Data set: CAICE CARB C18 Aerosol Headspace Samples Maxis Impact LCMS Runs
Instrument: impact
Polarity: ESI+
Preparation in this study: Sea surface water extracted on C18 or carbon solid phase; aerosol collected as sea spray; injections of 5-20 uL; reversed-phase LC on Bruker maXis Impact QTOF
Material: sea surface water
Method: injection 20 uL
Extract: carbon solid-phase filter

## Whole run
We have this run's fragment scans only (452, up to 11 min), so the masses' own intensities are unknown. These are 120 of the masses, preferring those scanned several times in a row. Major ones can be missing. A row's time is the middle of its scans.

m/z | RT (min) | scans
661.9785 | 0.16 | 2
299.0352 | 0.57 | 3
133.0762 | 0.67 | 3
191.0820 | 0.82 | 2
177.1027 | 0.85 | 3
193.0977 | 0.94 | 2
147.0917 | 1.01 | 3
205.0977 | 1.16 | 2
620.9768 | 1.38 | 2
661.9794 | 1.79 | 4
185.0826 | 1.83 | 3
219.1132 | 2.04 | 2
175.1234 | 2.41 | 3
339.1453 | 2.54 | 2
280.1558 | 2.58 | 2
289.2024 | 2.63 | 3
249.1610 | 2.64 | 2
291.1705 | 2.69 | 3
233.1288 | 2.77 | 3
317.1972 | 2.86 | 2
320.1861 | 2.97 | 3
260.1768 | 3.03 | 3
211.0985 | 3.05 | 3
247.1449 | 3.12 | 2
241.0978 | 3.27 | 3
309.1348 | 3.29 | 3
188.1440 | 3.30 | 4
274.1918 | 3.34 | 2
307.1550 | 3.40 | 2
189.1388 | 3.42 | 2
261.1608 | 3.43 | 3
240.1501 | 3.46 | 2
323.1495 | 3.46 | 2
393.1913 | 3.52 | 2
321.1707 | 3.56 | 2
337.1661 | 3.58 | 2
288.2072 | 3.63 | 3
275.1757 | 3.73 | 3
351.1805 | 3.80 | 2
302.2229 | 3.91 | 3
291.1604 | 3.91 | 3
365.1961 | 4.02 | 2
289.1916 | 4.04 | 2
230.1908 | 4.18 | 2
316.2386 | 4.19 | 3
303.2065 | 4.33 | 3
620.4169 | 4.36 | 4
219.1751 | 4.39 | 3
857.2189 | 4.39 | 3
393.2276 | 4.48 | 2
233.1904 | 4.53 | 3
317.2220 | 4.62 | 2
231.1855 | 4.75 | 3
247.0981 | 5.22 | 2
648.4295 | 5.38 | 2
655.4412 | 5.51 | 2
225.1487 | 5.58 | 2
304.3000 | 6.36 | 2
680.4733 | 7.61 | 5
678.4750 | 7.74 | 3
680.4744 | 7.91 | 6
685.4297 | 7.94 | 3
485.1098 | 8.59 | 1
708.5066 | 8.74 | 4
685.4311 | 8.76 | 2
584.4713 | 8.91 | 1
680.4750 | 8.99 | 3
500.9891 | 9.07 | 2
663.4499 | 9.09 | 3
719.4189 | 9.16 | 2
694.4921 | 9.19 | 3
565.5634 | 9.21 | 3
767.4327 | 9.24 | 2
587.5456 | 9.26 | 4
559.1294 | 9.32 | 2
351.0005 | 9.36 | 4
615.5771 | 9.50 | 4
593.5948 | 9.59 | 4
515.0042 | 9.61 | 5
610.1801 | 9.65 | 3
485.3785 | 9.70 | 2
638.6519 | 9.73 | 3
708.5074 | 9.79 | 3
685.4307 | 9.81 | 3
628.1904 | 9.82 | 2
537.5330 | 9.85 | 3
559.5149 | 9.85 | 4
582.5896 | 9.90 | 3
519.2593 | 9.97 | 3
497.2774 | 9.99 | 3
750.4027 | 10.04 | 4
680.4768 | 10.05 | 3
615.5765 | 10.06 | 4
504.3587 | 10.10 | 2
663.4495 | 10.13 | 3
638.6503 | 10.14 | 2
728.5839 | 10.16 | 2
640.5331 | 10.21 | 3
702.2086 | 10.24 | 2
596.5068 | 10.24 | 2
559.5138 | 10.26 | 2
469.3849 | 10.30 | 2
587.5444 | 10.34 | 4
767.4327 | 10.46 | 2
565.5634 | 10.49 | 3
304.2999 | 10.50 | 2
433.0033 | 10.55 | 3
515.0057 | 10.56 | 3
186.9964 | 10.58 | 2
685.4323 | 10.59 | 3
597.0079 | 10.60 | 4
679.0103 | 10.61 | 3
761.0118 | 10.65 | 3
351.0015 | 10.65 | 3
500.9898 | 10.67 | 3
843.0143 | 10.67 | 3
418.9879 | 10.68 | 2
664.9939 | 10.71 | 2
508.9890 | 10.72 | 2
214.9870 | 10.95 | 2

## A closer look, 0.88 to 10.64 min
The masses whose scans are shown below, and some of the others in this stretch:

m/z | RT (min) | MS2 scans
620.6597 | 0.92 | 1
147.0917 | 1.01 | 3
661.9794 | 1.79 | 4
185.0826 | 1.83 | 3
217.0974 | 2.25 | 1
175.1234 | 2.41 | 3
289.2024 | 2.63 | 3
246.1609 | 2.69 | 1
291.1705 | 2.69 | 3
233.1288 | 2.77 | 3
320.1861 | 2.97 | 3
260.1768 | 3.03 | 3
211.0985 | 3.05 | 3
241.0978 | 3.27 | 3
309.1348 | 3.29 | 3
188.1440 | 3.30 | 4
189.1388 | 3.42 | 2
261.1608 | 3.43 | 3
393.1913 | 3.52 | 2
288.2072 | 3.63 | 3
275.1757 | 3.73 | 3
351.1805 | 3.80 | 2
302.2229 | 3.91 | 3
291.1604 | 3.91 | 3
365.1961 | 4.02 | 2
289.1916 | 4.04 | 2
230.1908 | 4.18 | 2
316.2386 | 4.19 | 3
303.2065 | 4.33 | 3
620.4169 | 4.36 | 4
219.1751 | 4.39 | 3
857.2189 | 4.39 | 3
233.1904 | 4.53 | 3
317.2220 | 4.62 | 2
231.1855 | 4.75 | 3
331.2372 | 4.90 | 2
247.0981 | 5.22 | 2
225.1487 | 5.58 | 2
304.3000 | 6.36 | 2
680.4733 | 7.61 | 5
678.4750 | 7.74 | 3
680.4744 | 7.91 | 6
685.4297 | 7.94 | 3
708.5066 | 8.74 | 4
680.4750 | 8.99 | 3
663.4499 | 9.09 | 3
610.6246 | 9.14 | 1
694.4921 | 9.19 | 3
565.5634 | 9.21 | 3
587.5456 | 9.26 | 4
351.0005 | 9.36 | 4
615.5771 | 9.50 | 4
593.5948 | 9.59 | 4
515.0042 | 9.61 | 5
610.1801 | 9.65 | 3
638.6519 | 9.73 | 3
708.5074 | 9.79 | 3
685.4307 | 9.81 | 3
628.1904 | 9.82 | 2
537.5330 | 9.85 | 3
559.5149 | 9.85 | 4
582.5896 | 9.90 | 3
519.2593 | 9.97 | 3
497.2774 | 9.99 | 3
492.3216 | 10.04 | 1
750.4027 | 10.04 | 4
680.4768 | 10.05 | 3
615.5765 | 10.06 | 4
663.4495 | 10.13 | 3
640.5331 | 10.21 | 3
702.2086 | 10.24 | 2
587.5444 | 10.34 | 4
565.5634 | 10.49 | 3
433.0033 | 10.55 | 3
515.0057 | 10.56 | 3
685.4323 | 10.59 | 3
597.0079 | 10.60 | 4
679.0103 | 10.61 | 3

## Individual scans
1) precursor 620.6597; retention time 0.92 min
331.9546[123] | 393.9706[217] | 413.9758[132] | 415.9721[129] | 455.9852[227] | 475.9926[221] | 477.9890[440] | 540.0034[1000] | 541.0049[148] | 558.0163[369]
Likely inorganic or metal-containing ion.

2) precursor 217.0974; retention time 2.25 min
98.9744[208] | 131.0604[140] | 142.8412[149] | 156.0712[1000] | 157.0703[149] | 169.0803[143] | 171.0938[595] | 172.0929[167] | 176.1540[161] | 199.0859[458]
Neutral losses: CH2O2 to 171.0938. Formula candidates: C10H18O3P+ 0.26. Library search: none.

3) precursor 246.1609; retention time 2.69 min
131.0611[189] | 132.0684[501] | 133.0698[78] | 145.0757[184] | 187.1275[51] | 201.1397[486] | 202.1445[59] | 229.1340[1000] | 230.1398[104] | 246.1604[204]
Tentative composition C14H20N3O+.
Fragment ions: m/z 246.1604 precursor | m/z 229.1340 C14H17N2O+ (NH3 lost) | m/z 201.1397 C13H17N2+ (CH3NO lost) | m/z 145.0757 C9H9N2+ | m/z 131.0611 C8H7N2+

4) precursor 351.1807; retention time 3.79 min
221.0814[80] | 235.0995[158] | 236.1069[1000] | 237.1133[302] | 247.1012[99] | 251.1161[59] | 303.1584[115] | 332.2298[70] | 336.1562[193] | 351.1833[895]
Formula candidates: C20H23N4O2+ 0.29. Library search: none.

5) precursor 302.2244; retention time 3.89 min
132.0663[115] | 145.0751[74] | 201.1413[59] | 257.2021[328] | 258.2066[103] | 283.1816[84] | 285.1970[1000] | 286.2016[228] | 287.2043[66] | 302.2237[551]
Likely formula C18H27N3O ([M+H]+, ion C18H28N3O+).
Fragment ions: m/z 302.2237 precursor | m/z 285.1970 C18H25N2O+ (NH3 lost) | m/z 257.2021 C17H25N2+ (CH3NO lost) | m/z 145.0751 C9H9N2+
Chance of each structure for C18H27N3O [M+H]+: 0.21 NC(=O)CCCCCCCCCCc1nc2ccccc2[nH]1 (in silico) | 0.79 other

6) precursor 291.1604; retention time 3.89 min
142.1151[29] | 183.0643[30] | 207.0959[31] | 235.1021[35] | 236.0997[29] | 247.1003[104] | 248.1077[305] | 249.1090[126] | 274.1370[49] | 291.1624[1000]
Likely formula C18H18N4 ([M+H]+, ion C18H19N4+). This scan alone may not settle the call.
Fragment ions: m/z 291.1624 precursor | m/z 274.1370 C18H16N3+ (NH3 lost) | m/z 247.1003 C15H11N4+ (C3H8 lost)
Chance of each structure for C18H18N4 [M+H]+: 0.19 spiro[1,3-dihydroimidazo[4,5-b]phenazine-2,1'-cyclohexane], c1ccc2nc3cc4c(cc3nc2c1)NC1(CCCCC1)N4 | 0.81 other

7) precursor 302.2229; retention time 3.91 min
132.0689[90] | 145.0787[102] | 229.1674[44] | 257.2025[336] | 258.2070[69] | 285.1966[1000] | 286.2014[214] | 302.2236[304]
Likely formula C18H27N3O ([M+H]+, ion C18H28N3O+).
Fragment ions: m/z 302.2236 precursor | m/z 285.1966 C18H25N2O+ (NH3 lost) | m/z 257.2025 C17H25N2+ (CH3NO lost) | m/z 229.1674 C15H21N2+ (C3H7NO lost)
Chance of each structure for C18H27N3O [M+H]+: 0.21 NC(=O)CCCCCCCCCCc1nc2ccccc2[nH]1 (in silico) | 0.79 other

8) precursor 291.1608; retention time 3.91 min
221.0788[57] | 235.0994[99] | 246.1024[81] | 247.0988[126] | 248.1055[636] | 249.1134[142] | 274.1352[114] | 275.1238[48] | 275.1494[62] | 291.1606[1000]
Likely formula C18H18N4 ([M+H]+, ion C18H19N4+). This scan alone may not settle the call.
Fragment ions: m/z 291.1606 precursor | m/z 274.1352 C18H16N3+ (NH3 lost) | m/z 249.1134 C15H13N4+ (C3H6 lost) | m/z 247.0988 C15H11N4+ (C3H8 lost) | m/z 246.1024 C16H12N3+ (C2H7N lost) | m/z 235.0994 C14H11N4+ (C4H8 lost)
Chance of each structure for C18H18N4 [M+H]+: 0.19 spiro[1,3-dihydroimidazo[4,5-b]phenazine-2,1'-cyclohexane], c1ccc2nc3cc4c(cc3nc2c1)NC1(CCCCC1)N4 | 0.81 other

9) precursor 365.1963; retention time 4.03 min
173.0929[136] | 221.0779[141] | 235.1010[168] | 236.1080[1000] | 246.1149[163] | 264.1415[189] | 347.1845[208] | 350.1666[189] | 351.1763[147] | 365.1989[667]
Likely formula C21H24N4O2 ([M+H]+, ion C21H25N4O2+). This scan alone may not settle the call.
Fragment ions: m/z 365.1989 precursor | m/z 347.1845 C21H23N4O+ (H2O lost) | m/z 236.1080 C16H14NO+

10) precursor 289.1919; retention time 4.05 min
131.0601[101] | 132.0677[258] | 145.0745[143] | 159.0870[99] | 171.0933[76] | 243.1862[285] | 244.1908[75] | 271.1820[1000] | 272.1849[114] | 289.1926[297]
Likely formula C17H24N2O2 ([M+H]+, ion C17H25N2O2+).
Fragment ions: m/z 289.1926 precursor | m/z 271.1820 C17H23N2O+ (H2O lost) | m/z 243.1862 C16H23N2+ (CH2O2 lost) | m/z 171.0933 C11H11N2+ | m/z 145.0745 C9H9N2+ | m/z 131.0601 C8H7N2+
Chance of each structure for C17H24N2O2 [M+H]+: 0.19 O=C(O)CCCCCCCCCc1nc2ccccc2[nH]1 (in silico) | 0.81 other

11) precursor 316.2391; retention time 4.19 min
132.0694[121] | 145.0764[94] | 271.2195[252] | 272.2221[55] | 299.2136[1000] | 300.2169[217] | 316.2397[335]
Likely formula C19H29N3O ([M+H]+, ion C19H30N3O+).
Fragment ions: m/z 316.2397 precursor | m/z 299.2136 C19H27N2O+ (NH3 lost) | m/z 271.2195 C18H27N2+ (CH3NO lost) | m/z 145.0764 C9H9N2+
Chance of each structure for C19H29N3O [M+H]+: 0.21 NC(=O)CCCCCCCCCCCc1nc2ccccc2[nH]1 (in silico) | 0.79 other

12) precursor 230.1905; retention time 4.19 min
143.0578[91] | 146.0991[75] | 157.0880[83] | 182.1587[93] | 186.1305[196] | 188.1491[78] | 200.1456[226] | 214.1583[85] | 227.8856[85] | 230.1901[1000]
Tentative composition C16H24N+. This scan alone may not settle the call.

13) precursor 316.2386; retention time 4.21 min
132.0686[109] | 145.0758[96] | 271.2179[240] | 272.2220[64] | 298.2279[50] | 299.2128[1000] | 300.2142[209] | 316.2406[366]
Likely formula C19H29N3O ([M+H]+, ion C19H30N3O+).
Fragment ions: m/z 316.2406 precursor | m/z 299.2128 C19H27N2O+ (NH3 lost) | m/z 298.2279 C19H28N3+ (H2O lost) | m/z 271.2179 C18H27N2+ (CH3NO lost) | m/z 145.0758 C9H9N2+
Chance of each structure for C19H29N3O [M+H]+: 0.21 NC(=O)CCCCCCCCCCCc1nc2ccccc2[nH]1 (in silico) | 0.79 other

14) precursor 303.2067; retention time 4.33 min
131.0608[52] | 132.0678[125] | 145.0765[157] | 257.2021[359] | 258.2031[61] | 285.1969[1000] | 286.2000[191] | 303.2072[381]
Likely formula C18H26N2O2 ([M+H]+, ion C18H27N2O2+).
Fragment ions: m/z 303.2072 precursor | m/z 285.1969 C18H25N2O+ (H2O lost) | m/z 257.2021 C17H25N2+ (CH2O2 lost) | m/z 145.0765 C9H9N2+ | m/z 131.0608 C8H7N2+
Chance of each structure for C18H26N2O2 [M+H]+: 0.22 O=C(O)CCCCCCCCCCc1nc2ccccc2[nH]1 (in silico) | 0.78 other

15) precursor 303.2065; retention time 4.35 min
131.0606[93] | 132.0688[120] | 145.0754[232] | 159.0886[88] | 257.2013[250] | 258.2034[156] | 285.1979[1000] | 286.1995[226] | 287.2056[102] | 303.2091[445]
Likely formula C18H26N2O2 ([M+H]+, ion C18H27N2O2+). This scan alone may not settle the call.
Fragment ions: m/z 303.2091 precursor | m/z 285.1979 C18H25N2O+ (H2O lost) | m/z 257.2013 C17H25N2+ (CH2O2 lost) | m/z 145.0754 C9H9N2+ | m/z 131.0606 C8H7N2+

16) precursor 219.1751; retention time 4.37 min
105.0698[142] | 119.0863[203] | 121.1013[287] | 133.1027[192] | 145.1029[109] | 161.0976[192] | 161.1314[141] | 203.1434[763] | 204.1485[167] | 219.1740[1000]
Composition C15H23O+; not identified further. Class: Benzene and substituted derivatives.
Fragment ions: m/z 219.1740 precursor | m/z 203.1434 C14H19O+ (CH4 lost) | m/z 161.1314 C12H17+ (C3H6O lost) | m/z 161.0976 C11H13O+ (C4H10 lost) | m/z 145.1029 C11H13+ (C4H10O lost) | m/z 133.1027 C10H13+ (C5H10O lost) | m/z 121.1013 C9H13+ (C6H10O lost) | m/z 119.0863 C9H11+ | m/z 105.0698 C8H9+

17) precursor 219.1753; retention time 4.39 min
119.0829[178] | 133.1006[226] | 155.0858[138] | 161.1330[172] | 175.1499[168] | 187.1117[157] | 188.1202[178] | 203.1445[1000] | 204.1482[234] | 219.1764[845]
Tentative composition C15H23O+.
Fragment ions: m/z 219.1764 precursor | m/z 203.1445 C14H19O+ (CH4 lost) | m/z 175.1499 C13H19+ (C2H4O lost) | m/z 161.1330 C12H17+ (C3H6O lost) | m/z 133.1006 C10H13+ (C5H10O lost)

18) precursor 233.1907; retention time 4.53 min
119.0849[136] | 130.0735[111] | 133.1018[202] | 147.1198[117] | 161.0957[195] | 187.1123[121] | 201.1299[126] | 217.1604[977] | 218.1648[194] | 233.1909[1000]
Tentative composition C16H25O+.
Fragment ions: m/z 217.1604 C15H21O+ (CH4 lost) | m/z 161.0957 C11H13O+ (C5H12 lost) | m/z 133.1018 C10H13+ | m/z 119.0849 C9H11+

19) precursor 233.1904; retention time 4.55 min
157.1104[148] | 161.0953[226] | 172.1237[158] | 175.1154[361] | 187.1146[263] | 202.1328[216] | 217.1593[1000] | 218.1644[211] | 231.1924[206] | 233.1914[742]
Tentative composition C16H25O+. Some main peaks are unassigned, so the spectrum may be mixed.

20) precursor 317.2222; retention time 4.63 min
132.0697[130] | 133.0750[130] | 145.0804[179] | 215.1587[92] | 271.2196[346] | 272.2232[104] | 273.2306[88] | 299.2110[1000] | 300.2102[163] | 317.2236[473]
Likely formula C19H28N2O2 ([M+H]+, ion C19H29N2O2+). This scan alone may not settle the call.
Fragment ions: m/z 317.2236 precursor | m/z 299.2110 C19H27N2O+ (H2O lost) | m/z 273.2306 C18H29N2+ (CO2 lost) | m/z 271.2196 C18H27N2+ (CH2O2 lost) | m/z 133.0750 C8H9N2+
Chance of each structure for C19H28N2O2 [M+H]+: 0.19 O=C(O)CCCCCCCCCCCc1nc2ccccc2[nH]1 (in silico) | 0.81 other

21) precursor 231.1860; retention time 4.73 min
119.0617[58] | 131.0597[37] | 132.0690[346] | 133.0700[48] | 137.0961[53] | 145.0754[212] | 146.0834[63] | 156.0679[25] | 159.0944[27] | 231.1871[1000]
Likely formula C15H22N2 ([M+H]+, ion C15H23N2+). This scan alone may not settle the call.
Fragment ions: m/z 231.1871 precursor | m/z 145.0754 C9H9N2+ (C6H14 lost) | m/z 131.0597 C8H7N2+ | m/z 119.0617 C7H7N2+

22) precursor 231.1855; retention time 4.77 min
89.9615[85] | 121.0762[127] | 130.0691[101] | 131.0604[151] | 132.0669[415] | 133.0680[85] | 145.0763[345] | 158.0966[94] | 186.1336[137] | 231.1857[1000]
Tentative composition C15H23N2+.

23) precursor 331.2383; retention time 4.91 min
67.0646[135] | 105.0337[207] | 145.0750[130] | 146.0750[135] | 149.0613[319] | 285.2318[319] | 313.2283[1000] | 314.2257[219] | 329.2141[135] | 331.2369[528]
Tentative composition C20H31N2O2+.
Fragment ions: m/z 331.2369 precursor | m/z 313.2283 C20H29N2O+ (H2O lost) | m/z 285.2318 C19H29N2+ (CH2O2 lost) | m/z 149.0613 C9H9O2+ | m/z 145.0750 C9H9N2+ | m/z 105.0337 C7H5O+

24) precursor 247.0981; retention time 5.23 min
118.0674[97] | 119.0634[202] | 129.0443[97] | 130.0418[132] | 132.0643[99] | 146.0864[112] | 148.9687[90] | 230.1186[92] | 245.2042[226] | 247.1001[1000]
Tentative composition C15H11N4+. This scan alone may not settle the call.

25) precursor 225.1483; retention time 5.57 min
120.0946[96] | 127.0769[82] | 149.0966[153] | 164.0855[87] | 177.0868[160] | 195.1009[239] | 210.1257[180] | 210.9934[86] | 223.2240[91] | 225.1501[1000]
Tentative composition C13H21O3+.

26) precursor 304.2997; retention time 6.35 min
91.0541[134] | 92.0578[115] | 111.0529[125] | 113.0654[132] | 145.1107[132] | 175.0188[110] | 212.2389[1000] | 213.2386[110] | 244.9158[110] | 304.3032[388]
[M]+ of C21H38N; a weak lead is Benzododecinium, CCCCCCCCCCCC[N+](C)(C)Cc1ccccc1 or something close to it. Class: Benzene and substituted derivatives.
Fragment ions: m/z 304.3032 precursor | m/z 212.2389 C14H30N+ (C7H8 lost) | m/z 91.0541 C7H7+
Chance of each structure for C21H38N [M]+: 0.47 Benzododecinium, CCCCCCCCCCCC[N+](C)(C)Cc1ccccc1 | 0.06 benzyl-decyl-diethylazanium, CCCCCCCCCC[N+](CC)(CC)Cc1ccccc1 | 0.47 other

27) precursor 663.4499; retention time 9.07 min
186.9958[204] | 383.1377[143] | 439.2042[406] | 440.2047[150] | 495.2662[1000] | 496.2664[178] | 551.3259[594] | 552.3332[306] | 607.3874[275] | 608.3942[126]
C42H63O4P, [M+H]+: Tris(2,4-di-tert-butylphenyl)phosphate or an isomer (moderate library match). CC(C)(C)c1ccc(OP(=O)(Oc2ccc(C(C)(C)C)cc2C(C)(C)C)Oc2ccc(C(C)(C)C)cc2C(C)(C)C)c(C(C)(C)C)c1. (Organic phosphoric acids and derivatives).
Fragment ions: m/z 607.3874 C38H56O4P+ (C4H8 lost) | m/z 551.3259 C34H48O4P+ | m/z 495.2662 C30H40O4P+ | m/z 439.2042 C26H32O4P+ | m/z 383.1377 C22H24O4P+

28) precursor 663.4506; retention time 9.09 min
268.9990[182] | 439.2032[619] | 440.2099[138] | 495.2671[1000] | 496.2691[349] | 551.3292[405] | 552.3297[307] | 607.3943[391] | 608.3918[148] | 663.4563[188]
C42H63O4P, [M+H]+: Tris(2,4-di-tert-butylphenyl)phosphate or an isomer (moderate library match). CC(C)(C)c1ccc(OP(=O)(Oc2ccc(C(C)(C)C)cc2C(C)(C)C)Oc2ccc(C(C)(C)C)cc2C(C)(C)C)c(C(C)(C)C)c1. Class: Organic acids and derivatives / Organic phosphoric acids and derivatives.
Fragment ions: m/z 663.4563 precursor | m/z 607.3943 C38H56O4P+ (C4H8 lost) | m/z 551.3292 C34H48O4P+ | m/z 495.2671 C30H40O4P+ | m/z 439.2032 C26H32O4P+

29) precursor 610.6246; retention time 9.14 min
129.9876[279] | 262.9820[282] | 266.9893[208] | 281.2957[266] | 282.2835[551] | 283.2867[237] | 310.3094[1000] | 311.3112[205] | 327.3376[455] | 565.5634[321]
Formula: undetermined. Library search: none.

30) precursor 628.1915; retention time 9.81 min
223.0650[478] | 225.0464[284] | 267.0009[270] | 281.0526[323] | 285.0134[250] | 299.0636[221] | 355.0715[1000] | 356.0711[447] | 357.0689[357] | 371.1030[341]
Formula only (level 4): ion C27H34NO16+; adduct uncertain.
Fragment ions: m/z 356.0711 C7H18NO15+

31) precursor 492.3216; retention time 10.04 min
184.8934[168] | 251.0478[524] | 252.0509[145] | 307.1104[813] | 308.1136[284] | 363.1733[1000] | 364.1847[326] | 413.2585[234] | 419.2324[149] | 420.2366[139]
Formula candidates: C27H46N3O3S+ 0.26. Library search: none.

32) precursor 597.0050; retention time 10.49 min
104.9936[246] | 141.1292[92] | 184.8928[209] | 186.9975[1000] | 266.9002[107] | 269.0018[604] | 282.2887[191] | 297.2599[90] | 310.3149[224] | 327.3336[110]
Probably not a sample metabolite as such: salt cluster ion, C14H21O14Na8+. This scan alone may not settle the call.

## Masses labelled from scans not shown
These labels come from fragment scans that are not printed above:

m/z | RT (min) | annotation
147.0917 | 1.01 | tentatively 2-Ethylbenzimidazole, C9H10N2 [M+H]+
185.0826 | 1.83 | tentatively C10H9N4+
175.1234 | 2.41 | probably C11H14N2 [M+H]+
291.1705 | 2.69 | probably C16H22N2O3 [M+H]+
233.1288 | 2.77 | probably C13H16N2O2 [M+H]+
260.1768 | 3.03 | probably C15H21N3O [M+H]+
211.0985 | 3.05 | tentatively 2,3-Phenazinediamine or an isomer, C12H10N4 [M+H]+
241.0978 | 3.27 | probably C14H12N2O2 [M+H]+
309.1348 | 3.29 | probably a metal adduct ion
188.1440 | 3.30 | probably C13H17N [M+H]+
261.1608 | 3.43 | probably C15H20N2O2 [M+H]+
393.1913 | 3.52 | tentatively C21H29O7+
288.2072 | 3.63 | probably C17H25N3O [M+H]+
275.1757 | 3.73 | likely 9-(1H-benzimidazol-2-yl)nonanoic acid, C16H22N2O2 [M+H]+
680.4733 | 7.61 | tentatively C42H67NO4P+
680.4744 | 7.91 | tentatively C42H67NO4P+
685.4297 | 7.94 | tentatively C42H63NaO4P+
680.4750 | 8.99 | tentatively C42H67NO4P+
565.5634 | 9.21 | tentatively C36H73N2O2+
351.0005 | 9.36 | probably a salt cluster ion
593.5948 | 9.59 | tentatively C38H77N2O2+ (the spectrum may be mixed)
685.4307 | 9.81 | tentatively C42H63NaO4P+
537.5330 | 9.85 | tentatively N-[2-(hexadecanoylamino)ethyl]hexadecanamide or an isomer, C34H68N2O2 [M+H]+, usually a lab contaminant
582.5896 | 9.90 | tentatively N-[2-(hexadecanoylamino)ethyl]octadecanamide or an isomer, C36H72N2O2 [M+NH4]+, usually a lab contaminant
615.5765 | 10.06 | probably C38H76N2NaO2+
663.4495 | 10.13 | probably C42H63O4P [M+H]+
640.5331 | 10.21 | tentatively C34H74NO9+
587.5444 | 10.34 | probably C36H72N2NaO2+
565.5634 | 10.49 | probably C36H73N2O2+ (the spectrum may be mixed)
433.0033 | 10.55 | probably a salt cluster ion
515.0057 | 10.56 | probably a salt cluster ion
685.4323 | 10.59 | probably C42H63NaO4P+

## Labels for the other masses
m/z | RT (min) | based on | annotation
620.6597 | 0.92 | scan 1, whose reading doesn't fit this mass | unknown
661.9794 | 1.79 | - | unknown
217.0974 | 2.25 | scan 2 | unknown
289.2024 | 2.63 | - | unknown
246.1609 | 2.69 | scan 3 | tentatively C14H20N3O+
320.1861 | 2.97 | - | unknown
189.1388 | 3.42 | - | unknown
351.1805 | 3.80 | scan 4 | unknown
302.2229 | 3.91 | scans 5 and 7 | probably C18H27N3O [M+H]+
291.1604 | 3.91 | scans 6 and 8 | probably C18H18N4 [M+H]+
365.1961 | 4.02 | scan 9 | probably C21H24N4O2 [M+H]+
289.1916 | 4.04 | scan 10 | probably C17H24N2O2 [M+H]+
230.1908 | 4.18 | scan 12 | tentatively C16H24N+
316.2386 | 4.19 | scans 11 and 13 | probably C19H29N3O [M+H]+
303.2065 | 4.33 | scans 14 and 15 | probably C18H26N2O2 [M+H]+
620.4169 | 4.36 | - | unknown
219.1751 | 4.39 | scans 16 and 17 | C15H23O+
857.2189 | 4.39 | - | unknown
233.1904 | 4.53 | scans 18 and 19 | tentatively C16H25O+
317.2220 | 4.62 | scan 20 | probably C19H28N2O2 [M+H]+
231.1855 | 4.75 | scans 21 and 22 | probably C15H22N2 [M+H]+
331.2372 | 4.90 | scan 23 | tentatively C20H31N2O2+
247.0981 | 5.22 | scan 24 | tentatively C15H11N4+
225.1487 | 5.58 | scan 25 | tentatively C13H21O3+
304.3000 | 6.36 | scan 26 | tentatively Benzododecinium or an isomer, C21H38N [M]+, usually a lab contaminant
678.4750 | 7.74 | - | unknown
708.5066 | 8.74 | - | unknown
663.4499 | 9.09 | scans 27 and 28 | tentatively Tris(2,4-di-tert-butylphenyl)phosphate or an isomer, C42H63O4P [M+H]+, usually a lab contaminant
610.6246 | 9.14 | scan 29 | unknown
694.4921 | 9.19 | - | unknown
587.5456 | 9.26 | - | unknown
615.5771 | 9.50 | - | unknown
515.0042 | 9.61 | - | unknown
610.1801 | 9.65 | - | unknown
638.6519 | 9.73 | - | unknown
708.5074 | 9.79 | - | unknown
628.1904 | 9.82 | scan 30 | C27H34NO16+
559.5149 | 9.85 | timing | probably [M+Na]+ of the molecule that gives 537.5330 (tentatively N-[2-(hexadecanoylamino)ethyl]hexadecanamide or an isomer), usually a lab contaminant
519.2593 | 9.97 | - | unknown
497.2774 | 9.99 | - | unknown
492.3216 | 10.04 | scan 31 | unknown
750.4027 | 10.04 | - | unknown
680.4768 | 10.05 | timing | probably [M+NH4]+ of the molecule that gives 663.4495 (C42H63O4P)
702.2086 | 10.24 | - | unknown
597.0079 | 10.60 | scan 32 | probably a salt cluster ion
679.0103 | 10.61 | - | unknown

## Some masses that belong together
- At 9.85 min, 2 masses probably come from one molecule, tentatively N-[2-(hexadecanoylamino)ethyl]hexadecanamide or an isomer (C34H68N2O2), usually a lab contaminant: 537.5330 [M+H]+ and 559.5149 [M+Na]+.
- At 10.13 min, 2 masses probably come from one molecule, C42H63O4P: 663.4495 [M+H]+ and 680.4768 [M+NH4]+.